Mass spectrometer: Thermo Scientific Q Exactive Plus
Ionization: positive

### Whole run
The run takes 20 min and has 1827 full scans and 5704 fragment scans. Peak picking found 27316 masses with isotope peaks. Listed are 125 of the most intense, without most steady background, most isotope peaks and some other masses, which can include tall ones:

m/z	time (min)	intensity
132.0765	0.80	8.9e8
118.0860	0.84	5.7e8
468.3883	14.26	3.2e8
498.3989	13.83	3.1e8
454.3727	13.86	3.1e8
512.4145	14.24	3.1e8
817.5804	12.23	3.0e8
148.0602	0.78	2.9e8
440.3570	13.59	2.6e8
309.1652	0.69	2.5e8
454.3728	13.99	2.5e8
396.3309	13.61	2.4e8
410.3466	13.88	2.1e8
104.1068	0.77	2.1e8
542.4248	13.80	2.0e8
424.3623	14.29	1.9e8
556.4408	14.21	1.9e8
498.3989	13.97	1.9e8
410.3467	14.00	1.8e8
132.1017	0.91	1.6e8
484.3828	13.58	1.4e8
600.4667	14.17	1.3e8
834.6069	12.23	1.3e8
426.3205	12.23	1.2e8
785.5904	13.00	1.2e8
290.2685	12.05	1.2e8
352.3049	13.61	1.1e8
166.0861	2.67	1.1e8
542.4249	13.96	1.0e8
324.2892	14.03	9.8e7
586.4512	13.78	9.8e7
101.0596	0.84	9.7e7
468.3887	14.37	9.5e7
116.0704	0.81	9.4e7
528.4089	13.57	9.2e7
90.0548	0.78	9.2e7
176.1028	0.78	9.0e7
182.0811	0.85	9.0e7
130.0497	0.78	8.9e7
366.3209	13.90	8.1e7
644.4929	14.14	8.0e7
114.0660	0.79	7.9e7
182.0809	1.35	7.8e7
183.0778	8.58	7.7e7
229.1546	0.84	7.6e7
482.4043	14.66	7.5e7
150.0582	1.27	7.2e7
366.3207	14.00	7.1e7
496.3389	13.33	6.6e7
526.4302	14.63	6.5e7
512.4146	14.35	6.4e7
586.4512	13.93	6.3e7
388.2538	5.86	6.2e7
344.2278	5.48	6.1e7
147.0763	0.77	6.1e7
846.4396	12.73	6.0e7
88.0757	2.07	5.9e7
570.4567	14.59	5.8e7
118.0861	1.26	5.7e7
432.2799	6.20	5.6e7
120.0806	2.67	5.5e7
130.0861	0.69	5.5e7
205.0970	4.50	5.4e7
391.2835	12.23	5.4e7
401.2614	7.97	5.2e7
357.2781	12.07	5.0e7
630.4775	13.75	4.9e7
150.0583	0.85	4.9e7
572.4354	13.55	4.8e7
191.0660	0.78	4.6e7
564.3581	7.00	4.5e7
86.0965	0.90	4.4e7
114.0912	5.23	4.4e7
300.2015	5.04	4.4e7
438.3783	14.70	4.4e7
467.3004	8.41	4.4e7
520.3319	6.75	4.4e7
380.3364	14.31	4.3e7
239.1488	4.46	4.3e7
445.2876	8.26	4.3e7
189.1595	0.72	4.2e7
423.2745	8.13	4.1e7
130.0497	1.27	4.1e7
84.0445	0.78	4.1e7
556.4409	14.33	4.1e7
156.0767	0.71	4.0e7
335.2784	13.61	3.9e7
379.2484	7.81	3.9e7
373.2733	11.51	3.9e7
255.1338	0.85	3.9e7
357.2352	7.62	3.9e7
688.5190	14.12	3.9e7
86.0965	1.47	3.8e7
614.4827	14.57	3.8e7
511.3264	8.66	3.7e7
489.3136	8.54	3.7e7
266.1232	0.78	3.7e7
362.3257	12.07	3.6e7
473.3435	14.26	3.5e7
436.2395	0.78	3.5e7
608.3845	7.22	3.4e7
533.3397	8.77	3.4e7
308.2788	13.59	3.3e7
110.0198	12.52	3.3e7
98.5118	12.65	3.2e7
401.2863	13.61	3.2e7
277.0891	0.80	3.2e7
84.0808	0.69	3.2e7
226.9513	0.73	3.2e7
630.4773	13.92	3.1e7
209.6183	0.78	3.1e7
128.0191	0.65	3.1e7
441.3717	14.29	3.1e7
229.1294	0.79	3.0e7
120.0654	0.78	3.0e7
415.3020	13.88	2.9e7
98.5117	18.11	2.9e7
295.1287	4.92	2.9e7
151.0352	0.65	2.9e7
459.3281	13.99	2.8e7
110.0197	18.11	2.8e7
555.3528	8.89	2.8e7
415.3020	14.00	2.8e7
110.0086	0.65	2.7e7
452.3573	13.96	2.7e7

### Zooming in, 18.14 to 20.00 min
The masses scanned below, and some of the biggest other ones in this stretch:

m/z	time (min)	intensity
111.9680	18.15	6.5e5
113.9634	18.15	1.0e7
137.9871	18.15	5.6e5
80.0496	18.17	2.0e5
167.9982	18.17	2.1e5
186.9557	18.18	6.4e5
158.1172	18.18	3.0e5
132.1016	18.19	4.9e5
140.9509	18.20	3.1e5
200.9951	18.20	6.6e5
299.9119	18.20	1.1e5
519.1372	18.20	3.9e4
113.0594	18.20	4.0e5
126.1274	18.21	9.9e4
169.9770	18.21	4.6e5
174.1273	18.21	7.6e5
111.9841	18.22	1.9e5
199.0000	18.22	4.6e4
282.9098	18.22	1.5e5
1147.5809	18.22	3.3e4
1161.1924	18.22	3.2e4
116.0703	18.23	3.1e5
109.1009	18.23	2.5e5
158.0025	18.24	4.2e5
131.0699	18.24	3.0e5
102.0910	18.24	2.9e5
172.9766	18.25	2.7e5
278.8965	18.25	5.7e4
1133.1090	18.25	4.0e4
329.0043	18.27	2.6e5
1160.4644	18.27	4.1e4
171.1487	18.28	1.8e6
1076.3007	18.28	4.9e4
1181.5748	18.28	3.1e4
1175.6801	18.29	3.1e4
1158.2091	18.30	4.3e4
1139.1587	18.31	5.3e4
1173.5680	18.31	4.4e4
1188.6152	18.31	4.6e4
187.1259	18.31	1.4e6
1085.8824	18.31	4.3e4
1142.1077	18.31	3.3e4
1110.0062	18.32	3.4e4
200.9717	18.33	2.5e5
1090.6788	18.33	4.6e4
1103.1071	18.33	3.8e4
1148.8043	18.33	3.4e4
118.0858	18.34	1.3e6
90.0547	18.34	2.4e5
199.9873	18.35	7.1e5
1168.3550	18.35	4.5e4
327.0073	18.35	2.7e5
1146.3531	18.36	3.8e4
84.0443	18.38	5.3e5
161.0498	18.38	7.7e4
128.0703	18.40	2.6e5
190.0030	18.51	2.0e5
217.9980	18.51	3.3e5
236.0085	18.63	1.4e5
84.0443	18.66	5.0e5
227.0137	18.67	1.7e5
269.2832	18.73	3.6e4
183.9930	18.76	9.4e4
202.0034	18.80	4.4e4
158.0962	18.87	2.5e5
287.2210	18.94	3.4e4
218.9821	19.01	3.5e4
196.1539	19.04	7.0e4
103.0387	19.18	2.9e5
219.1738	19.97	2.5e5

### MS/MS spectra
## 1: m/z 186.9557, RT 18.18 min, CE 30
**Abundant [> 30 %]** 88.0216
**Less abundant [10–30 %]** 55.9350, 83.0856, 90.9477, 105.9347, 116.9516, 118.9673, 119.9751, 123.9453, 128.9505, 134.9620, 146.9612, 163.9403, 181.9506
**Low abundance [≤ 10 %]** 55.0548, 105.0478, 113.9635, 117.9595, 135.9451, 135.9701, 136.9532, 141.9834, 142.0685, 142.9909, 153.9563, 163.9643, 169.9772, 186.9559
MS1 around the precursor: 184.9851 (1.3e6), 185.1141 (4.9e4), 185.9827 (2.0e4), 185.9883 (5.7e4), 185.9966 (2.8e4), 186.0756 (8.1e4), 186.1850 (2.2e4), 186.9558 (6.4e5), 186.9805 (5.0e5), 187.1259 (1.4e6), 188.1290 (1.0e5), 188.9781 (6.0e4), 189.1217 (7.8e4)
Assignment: Reads as inorganic or metal-containing ion. (p = 0.80) The spectrum may be mixed.

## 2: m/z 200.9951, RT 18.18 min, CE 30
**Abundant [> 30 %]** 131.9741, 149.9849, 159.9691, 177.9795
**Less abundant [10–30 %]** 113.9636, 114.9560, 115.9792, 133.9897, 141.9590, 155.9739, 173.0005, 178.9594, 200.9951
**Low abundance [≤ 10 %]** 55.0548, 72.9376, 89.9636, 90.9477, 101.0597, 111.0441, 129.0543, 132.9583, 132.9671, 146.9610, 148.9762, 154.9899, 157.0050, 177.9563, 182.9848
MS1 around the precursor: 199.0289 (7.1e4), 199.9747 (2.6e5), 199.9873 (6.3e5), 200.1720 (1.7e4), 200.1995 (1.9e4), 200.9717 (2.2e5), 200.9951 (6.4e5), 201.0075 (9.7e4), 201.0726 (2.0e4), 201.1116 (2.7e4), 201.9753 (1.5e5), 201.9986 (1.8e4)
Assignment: Reads as inorganic or metal-containing ion. (p = 0.80)

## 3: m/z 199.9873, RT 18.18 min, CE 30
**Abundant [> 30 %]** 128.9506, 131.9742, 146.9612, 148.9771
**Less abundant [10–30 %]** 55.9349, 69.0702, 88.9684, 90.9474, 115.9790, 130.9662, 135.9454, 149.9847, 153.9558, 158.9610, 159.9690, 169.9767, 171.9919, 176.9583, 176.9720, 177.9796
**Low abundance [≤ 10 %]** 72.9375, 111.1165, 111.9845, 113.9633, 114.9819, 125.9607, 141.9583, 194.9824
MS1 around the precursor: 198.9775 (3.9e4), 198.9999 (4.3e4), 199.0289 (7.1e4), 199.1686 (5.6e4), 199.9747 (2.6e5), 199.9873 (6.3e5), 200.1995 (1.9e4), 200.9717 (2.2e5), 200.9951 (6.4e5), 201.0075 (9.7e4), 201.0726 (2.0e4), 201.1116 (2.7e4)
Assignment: Reads as inorganic or metal-containing ion. (p = 0.80)

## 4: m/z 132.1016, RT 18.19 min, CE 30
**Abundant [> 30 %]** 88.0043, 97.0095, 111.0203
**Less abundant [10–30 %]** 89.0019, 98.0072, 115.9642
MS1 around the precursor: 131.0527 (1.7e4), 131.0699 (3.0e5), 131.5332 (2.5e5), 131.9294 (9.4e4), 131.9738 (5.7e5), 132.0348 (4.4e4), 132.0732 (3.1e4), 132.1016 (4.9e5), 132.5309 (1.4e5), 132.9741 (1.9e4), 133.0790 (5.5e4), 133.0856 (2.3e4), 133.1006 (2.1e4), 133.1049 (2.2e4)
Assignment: Ion formula C6H14NO2+; adduct and structure open. Some main peaks are unassigned, so the spectrum may be mixed. The spectrum may be mixed.

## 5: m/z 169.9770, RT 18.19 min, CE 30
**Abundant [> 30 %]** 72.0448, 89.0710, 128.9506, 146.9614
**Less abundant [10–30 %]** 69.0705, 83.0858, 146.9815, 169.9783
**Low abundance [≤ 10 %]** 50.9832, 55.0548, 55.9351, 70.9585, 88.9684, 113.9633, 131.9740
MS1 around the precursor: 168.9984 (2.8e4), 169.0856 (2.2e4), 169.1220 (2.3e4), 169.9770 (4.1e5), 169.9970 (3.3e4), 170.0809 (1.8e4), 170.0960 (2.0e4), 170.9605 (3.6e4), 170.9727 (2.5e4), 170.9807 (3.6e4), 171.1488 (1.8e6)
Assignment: Reads as inorganic or metal-containing ion. A better scan would help confirm this. (p = 0.78)

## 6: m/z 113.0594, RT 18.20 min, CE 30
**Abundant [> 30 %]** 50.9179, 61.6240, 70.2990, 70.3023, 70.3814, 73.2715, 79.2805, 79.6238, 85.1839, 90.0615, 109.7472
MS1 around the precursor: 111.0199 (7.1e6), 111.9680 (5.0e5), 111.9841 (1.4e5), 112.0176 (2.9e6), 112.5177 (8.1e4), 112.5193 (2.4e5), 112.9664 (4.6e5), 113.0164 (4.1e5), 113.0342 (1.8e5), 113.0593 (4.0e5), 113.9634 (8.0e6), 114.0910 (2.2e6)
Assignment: Best ion formula, uncertain: C6H9O2+. A better scan would help confirm this. Some main peaks are unassigned, so the spectrum may be mixed. The spectrum may be mixed.

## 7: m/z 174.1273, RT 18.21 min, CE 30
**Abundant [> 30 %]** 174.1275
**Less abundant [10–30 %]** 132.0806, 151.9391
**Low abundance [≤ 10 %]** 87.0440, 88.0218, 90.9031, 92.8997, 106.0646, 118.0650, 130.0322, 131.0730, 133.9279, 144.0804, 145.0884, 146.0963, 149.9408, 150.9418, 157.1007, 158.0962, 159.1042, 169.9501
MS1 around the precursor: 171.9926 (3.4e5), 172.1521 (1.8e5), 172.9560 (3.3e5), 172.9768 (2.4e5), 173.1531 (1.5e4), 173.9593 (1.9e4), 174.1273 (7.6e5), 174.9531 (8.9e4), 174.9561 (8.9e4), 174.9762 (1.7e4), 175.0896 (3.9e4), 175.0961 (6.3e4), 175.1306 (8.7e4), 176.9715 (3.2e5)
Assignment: [M+H]+ of C12H15N; a weak lead is 2,2,4-Trimethyl-1,2-dihydroquinoline, CC1=CC(C)(C)Nc2ccccc21 or something close to it. (p = 0.61). Class: Quinolines and derivatives.
Fragment ions: 106.0646: C7H8N+ (loss of C5H8); 118.0650: C8H8N+ (loss of C4H8); 132.0806: C9H10N+ (loss of C3H6); 144.0804: C10H10N+ (loss of C2H6); 145.0884: C10H11N+•; 146.0963: C10H12N+ (loss of C2H4); 157.1007: C12H13+ (loss of NH3); 158.0962: C11H12N+ (loss of CH4); 159.1042: C11H13N+•; 174.1275: precursor
Structure candidates for C12H15N [M+H]+, most likely first: 44% 2,2,4-Trimethyl-1,2-dihydroquinoline, CC1=CC(C)(C)Nc2ccccc21; 56% something else

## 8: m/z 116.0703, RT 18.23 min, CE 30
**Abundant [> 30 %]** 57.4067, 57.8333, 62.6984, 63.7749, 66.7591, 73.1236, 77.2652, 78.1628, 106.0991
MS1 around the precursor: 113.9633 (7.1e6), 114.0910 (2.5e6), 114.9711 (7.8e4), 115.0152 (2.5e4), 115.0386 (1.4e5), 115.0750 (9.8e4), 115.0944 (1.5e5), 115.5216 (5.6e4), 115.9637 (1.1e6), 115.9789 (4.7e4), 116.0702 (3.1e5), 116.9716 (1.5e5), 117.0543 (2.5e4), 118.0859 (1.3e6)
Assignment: Best ion formula, uncertain: C5H10NO2+. A better scan would help confirm this. Some main peaks are unassigned, so the spectrum may be mixed. The spectrum may be mixed.

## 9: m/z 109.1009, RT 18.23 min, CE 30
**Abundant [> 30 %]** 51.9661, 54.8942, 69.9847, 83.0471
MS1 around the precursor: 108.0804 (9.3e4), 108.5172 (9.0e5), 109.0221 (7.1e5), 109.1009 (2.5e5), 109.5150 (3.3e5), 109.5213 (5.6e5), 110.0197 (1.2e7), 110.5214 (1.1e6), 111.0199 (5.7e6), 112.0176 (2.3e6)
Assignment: Ion formula C8H13+; adduct and structure open. Possibly formed in the source. Some main peaks are unassigned, so the spectrum may be mixed. The spectrum may be mixed.

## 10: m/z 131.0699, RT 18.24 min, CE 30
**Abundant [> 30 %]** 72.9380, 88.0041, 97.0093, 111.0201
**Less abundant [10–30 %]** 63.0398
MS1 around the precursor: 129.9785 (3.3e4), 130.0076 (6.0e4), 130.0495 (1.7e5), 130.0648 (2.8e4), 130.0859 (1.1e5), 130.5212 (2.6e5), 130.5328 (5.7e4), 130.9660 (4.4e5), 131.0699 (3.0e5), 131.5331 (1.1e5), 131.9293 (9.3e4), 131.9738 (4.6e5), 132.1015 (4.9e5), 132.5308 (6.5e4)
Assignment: Best ion formula, uncertain: C6H11O3+. Some main peaks are unassigned, so the spectrum may be mixed. The spectrum may be mixed.

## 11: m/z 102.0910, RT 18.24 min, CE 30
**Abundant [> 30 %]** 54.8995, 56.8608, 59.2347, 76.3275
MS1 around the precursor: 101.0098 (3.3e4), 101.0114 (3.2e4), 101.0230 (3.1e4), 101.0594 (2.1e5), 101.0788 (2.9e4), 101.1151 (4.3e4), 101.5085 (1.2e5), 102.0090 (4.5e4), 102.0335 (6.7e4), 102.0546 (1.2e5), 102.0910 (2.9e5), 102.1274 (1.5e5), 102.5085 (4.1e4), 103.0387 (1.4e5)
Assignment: Best ion formula, uncertain: C5H12NO+. A better scan would help confirm this. Some main peaks are unassigned, so the spectrum may be mixed. The spectrum may be mixed.

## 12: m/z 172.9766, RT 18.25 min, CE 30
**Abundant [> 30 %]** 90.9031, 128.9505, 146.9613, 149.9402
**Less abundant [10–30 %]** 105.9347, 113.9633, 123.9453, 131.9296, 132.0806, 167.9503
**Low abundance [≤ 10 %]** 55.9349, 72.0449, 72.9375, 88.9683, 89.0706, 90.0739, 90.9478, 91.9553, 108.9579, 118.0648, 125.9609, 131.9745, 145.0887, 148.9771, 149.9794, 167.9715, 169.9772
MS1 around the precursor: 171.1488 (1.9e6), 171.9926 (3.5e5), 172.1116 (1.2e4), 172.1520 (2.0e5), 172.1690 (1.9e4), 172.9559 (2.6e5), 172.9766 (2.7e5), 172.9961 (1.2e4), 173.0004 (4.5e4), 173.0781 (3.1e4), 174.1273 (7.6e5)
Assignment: Reads as inorganic or metal-containing ion. (p = 0.80) The spectrum may be mixed.

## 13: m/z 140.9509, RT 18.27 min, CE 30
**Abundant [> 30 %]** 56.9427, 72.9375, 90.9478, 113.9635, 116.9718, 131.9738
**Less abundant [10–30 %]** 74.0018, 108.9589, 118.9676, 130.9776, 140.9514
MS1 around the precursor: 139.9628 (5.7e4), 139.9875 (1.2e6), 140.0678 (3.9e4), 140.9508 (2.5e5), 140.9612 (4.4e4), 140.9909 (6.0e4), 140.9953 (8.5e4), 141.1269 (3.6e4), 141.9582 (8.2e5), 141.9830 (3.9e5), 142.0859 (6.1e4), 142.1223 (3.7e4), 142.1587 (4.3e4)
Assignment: Reads as inorganic or metal-containing ion. (p = 0.80) The spectrum may be mixed.

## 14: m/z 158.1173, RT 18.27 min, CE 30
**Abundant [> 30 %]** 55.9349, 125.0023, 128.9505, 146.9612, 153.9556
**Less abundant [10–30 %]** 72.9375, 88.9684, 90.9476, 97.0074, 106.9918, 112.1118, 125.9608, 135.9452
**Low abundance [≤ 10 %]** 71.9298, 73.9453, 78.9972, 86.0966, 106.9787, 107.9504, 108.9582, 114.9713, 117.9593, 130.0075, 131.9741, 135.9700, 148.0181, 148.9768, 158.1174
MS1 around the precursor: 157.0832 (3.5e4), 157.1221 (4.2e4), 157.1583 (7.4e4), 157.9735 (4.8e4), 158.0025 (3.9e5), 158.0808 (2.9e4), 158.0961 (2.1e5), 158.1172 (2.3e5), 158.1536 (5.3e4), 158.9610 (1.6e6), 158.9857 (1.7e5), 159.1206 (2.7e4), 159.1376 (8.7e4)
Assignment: Best ion formula, uncertain: C8H16NO2+. The call may need more than this one scan. Some main peaks are unassigned, so the spectrum may be mixed. The spectrum may be mixed.

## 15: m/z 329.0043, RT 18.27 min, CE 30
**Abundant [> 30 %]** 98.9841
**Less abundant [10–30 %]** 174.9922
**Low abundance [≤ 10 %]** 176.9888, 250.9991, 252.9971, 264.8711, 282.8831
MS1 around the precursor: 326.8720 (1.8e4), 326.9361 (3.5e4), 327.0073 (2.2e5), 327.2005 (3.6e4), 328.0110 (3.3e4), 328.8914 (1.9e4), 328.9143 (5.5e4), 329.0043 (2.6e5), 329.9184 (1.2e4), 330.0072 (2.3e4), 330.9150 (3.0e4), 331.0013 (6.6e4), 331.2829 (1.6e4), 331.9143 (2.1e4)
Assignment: Likely formula C10H14N2O4S2 ([M+K]+, ion C10H14KN2O4S2+). (p = 0.99). Class: Benzene and substituted derivatives.
Fragment ions: 98.9841: C2H4KO2+; 176.9888: C6H6KN2S+ (loss of C4H8O4S)

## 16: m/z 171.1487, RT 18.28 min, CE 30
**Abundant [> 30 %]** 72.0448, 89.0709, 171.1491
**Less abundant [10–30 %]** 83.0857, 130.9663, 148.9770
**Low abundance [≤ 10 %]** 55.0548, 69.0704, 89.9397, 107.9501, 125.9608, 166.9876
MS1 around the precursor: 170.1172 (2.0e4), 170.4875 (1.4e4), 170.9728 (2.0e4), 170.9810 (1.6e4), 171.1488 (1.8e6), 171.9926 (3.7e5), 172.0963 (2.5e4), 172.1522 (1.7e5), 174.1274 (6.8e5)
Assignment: Likely formula C9H18N2O ([M+H]+, ion C9H19N2O+). (p = 0.95).
Fragment ions: 55.0548: C4H7+ (loss of C5H12N2O); 69.0704: C5H9+ (loss of C4H10N2O); 72.0448: C3H6NO+ (loss of C6H13N); 83.0857: C6H11+ (loss of C3H8N2O); 89.0709: C3H9N2O+ (loss of C6H10); 171.1491: precursor
Structure candidates for C9H18N2O [M+H]+, most likely first: 45% 3-Cyclohexyl-1,1-dimethylurea, CN(C)C(=O)NC1CCCCC1; 55% something else

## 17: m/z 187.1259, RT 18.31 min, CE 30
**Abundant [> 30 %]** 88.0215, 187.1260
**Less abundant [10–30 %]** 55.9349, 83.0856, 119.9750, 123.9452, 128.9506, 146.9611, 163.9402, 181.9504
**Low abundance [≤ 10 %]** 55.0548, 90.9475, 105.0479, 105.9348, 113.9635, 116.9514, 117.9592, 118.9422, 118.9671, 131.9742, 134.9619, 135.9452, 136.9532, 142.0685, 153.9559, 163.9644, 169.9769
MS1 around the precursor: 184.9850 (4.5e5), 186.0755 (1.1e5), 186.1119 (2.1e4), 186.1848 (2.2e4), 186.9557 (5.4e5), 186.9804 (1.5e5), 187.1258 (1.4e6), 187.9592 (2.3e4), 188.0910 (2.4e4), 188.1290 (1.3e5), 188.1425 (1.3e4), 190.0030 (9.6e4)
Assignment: Reads as inorganic or metal-containing ion. A better scan would help confirm this. (p = 0.78)

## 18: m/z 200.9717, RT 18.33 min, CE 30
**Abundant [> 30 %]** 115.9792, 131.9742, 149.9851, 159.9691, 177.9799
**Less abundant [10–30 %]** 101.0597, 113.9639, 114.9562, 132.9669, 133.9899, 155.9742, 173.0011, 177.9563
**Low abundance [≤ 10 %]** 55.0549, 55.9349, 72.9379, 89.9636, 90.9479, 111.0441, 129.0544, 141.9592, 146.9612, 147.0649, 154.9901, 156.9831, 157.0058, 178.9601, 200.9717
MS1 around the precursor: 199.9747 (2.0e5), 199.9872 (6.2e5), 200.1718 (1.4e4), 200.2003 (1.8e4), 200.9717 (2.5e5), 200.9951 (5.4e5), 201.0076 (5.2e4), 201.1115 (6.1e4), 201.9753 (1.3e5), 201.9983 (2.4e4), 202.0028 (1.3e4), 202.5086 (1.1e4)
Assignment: Reads as inorganic or metal-containing ion. (p = 0.80) The spectrum may be mixed.

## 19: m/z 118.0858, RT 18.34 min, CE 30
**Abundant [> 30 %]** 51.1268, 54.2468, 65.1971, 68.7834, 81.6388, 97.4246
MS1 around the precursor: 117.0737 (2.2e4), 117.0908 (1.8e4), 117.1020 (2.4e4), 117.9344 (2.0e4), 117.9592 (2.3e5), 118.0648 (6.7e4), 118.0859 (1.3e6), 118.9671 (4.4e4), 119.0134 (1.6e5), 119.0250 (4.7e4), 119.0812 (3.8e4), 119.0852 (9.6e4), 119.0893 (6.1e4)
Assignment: Ion formula C5H12NO2+; adduct and structure open. A better scan would help confirm this. Some main peaks are unassigned, so the spectrum may be mixed.

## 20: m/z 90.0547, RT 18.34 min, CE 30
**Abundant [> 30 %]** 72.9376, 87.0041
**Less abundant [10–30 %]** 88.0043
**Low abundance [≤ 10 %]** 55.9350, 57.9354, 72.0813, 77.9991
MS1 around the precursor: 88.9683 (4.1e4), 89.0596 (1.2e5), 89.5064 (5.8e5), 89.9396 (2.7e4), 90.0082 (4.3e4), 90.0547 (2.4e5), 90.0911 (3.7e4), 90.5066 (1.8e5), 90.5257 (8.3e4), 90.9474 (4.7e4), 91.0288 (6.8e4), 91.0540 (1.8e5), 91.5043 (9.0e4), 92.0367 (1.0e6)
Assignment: Ion formula C3H8NO2+; adduct and structure open. Some main peaks are unassigned, so the spectrum may be mixed. The spectrum may be mixed.

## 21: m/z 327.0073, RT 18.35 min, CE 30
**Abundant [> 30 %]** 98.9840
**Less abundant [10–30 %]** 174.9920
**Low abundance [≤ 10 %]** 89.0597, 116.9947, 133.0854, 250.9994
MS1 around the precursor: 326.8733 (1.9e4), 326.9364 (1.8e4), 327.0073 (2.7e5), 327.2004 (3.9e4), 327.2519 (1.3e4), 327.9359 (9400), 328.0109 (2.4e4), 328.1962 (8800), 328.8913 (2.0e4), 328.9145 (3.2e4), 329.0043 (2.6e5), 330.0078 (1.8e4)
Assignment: Best ion formula, uncertain: C9H19Cl3O4P+. (p = 0.80).
Structure candidates for C9H18Cl3O4P [M+H]+, most likely first: 19% Tris(2-chloropropyl) phosphate, CC(Cl)COP(=O)(OCC(C)Cl)OCC(C)Cl; 17% Tris(1-chloro-2-propyl)phosphate, CC(CCl)OP(=O)(OC(C)CCl)OC(C)CCl; 6% bis(1-chloropropan-2-yl) 2-chloropropyl phosphate, CC(Cl)COP(=O)(OC(C)CCl)OC(C)CCl; 4% 1-chloropropan-2-yl bis(2-chloropropyl) phosphate, CC(Cl)COP(=O)(OCC(C)Cl)OC(C)CCl; 4% Tris(3-chloropropyl) phosphate, O=P(OCCCCl)(OCCCCl)OCCCCl; 50% something else

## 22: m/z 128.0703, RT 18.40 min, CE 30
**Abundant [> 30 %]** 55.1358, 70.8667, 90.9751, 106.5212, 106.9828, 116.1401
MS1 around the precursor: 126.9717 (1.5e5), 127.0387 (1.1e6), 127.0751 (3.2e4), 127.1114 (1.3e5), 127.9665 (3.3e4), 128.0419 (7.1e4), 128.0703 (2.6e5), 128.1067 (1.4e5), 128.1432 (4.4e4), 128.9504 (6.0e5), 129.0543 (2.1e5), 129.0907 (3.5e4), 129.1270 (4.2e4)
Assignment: Best ion formula, uncertain: C6H10NO2+. Some main peaks are unassigned, so the spectrum may be mixed. The spectrum may be mixed.

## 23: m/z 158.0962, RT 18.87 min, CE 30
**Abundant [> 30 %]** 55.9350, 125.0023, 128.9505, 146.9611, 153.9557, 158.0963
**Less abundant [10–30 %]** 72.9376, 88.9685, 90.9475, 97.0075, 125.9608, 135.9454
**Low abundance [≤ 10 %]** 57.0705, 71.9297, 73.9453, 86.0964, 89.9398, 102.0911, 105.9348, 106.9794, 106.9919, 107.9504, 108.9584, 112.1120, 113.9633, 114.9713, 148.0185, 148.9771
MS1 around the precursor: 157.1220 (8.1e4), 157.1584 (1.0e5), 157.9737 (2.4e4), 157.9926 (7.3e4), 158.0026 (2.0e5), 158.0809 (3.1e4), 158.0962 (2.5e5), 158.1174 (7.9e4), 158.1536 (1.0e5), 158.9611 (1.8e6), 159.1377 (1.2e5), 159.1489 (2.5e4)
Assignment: Best ion formula, uncertain: C11H12N+. Possibly formed in the source. Some main peaks are unassigned, so the spectrum may be mixed. The spectrum may be mixed.

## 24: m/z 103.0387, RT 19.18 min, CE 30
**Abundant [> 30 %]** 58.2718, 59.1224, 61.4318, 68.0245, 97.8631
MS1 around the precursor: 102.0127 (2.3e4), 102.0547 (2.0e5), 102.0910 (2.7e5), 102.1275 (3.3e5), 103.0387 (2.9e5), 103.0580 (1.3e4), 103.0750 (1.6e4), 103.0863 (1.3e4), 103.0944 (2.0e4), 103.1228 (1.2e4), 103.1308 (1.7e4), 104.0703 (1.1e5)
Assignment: Best ion formula, uncertain: C4H7O3+. Possibly formed in the source. Some main peaks are unassigned, so the spectrum may be mixed.

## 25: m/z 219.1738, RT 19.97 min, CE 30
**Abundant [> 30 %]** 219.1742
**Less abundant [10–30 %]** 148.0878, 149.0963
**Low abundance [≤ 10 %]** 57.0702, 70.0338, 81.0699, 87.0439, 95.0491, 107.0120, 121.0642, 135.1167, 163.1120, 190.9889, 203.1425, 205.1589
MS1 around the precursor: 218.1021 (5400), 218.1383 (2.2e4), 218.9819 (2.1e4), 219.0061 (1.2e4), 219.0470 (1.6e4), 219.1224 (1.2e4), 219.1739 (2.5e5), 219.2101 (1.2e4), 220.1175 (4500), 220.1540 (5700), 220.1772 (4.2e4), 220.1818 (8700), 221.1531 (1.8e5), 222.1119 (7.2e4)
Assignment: Ion formula C15H23O+; adduct and structure open. (p = 1.00).
Fragment ions: 57.0702: C4H9+ (loss of C11H14O); 81.0699: C6H9+ (loss of C9H14O); 95.0491: C6H7O+ (loss of C9H16); 121.0642: C8H9O+ (loss of C7H14); 135.1167: C10H15+ (loss of C5H8O); 148.0878: C10H12O+•; 149.0963: C10H13O+ (loss of C5H10); 163.1120: C11H15O+ (loss of C4H8); 203.1425: C14H19O+ (loss of CH4); 205.1589: C14H21O+ (loss of CH2); 219.1742: precursor

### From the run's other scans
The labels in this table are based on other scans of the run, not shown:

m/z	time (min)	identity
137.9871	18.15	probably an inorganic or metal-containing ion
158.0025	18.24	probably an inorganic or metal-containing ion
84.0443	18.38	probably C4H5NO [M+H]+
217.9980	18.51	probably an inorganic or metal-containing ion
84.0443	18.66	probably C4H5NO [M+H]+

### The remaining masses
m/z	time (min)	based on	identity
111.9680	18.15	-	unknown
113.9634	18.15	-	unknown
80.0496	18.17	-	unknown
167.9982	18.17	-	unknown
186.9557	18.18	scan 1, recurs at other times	probably an inorganic or metal-containing ion (perhaps background, or a peak's tail)
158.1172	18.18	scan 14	tentatively C8H16NO2+ (the spectrum may be mixed)
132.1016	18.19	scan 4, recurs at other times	probably C6H14NO2+ (the spectrum may be mixed) (perhaps background, or a peak's tail)
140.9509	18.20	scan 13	probably an inorganic or metal-containing ion
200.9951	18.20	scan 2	probably an inorganic or metal-containing ion
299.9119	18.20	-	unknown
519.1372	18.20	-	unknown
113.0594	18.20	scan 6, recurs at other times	tentatively C6H9O2+ (the spectrum may be mixed) (perhaps background, or a peak's tail)
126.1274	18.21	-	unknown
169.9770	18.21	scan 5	probably an inorganic or metal-containing ion
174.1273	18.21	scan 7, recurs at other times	tentatively 2,2,4-Trimethyl-1,2-dihydroquinoline or an isomer, C12H15N [M+H]+, usually a lab contaminant (perhaps background, or a peak's tail)
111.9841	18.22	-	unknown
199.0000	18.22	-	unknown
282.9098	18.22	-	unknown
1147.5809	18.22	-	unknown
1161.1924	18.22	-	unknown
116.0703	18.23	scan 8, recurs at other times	tentatively C5H10NO2+ (the spectrum may be mixed) (perhaps background, or a peak's tail)
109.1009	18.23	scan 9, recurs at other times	probably C8H13+ (the spectrum may be mixed) (perhaps background, or a peak's tail)
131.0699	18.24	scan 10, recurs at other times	tentatively C6H11O3+ (the spectrum may be mixed) (perhaps background, or a peak's tail)
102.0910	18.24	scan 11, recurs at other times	tentatively C5H12NO+ (the spectrum may be mixed) (perhaps background, or a peak's tail)
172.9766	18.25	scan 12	probably an inorganic or metal-containing ion
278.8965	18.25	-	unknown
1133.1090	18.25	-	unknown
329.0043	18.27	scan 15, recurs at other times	probably C10H14N2O4S2 [M+K]+ (perhaps background, or a peak's tail)
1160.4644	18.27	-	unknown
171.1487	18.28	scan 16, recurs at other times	probably C9H18N2O [M+H]+ (perhaps background, or a peak's tail)
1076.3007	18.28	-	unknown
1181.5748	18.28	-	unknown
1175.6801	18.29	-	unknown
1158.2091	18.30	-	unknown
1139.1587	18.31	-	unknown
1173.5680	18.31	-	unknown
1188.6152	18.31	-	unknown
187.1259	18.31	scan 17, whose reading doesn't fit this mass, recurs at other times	unknown (perhaps background, or a peak's tail)
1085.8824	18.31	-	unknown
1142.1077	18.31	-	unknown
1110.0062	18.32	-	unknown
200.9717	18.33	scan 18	probably an inorganic or metal-containing ion
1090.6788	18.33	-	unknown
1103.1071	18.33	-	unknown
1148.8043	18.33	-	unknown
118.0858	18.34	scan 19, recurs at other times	probably C5H12NO2+ (the spectrum may be mixed) (perhaps background, or a peak's tail)
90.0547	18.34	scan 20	probably C3H8NO2+ (the spectrum may be mixed)
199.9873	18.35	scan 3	probably an inorganic or metal-containing ion
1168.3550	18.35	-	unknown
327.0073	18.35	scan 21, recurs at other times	tentatively C9H19Cl3O4P+ (perhaps background, or a peak's tail)
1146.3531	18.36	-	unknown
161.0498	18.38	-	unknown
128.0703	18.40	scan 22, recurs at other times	tentatively C6H10NO2+ (the spectrum may be mixed) (perhaps background, or a peak's tail)
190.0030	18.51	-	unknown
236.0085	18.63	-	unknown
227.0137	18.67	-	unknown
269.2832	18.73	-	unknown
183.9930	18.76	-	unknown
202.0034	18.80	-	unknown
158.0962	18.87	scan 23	tentatively C11H12N+ (the spectrum may be mixed)
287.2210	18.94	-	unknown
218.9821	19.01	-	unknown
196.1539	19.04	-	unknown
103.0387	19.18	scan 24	tentatively C4H7O3+ (the spectrum may be mixed)
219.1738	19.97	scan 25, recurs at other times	C15H23O+ (perhaps background, or a peak's tail)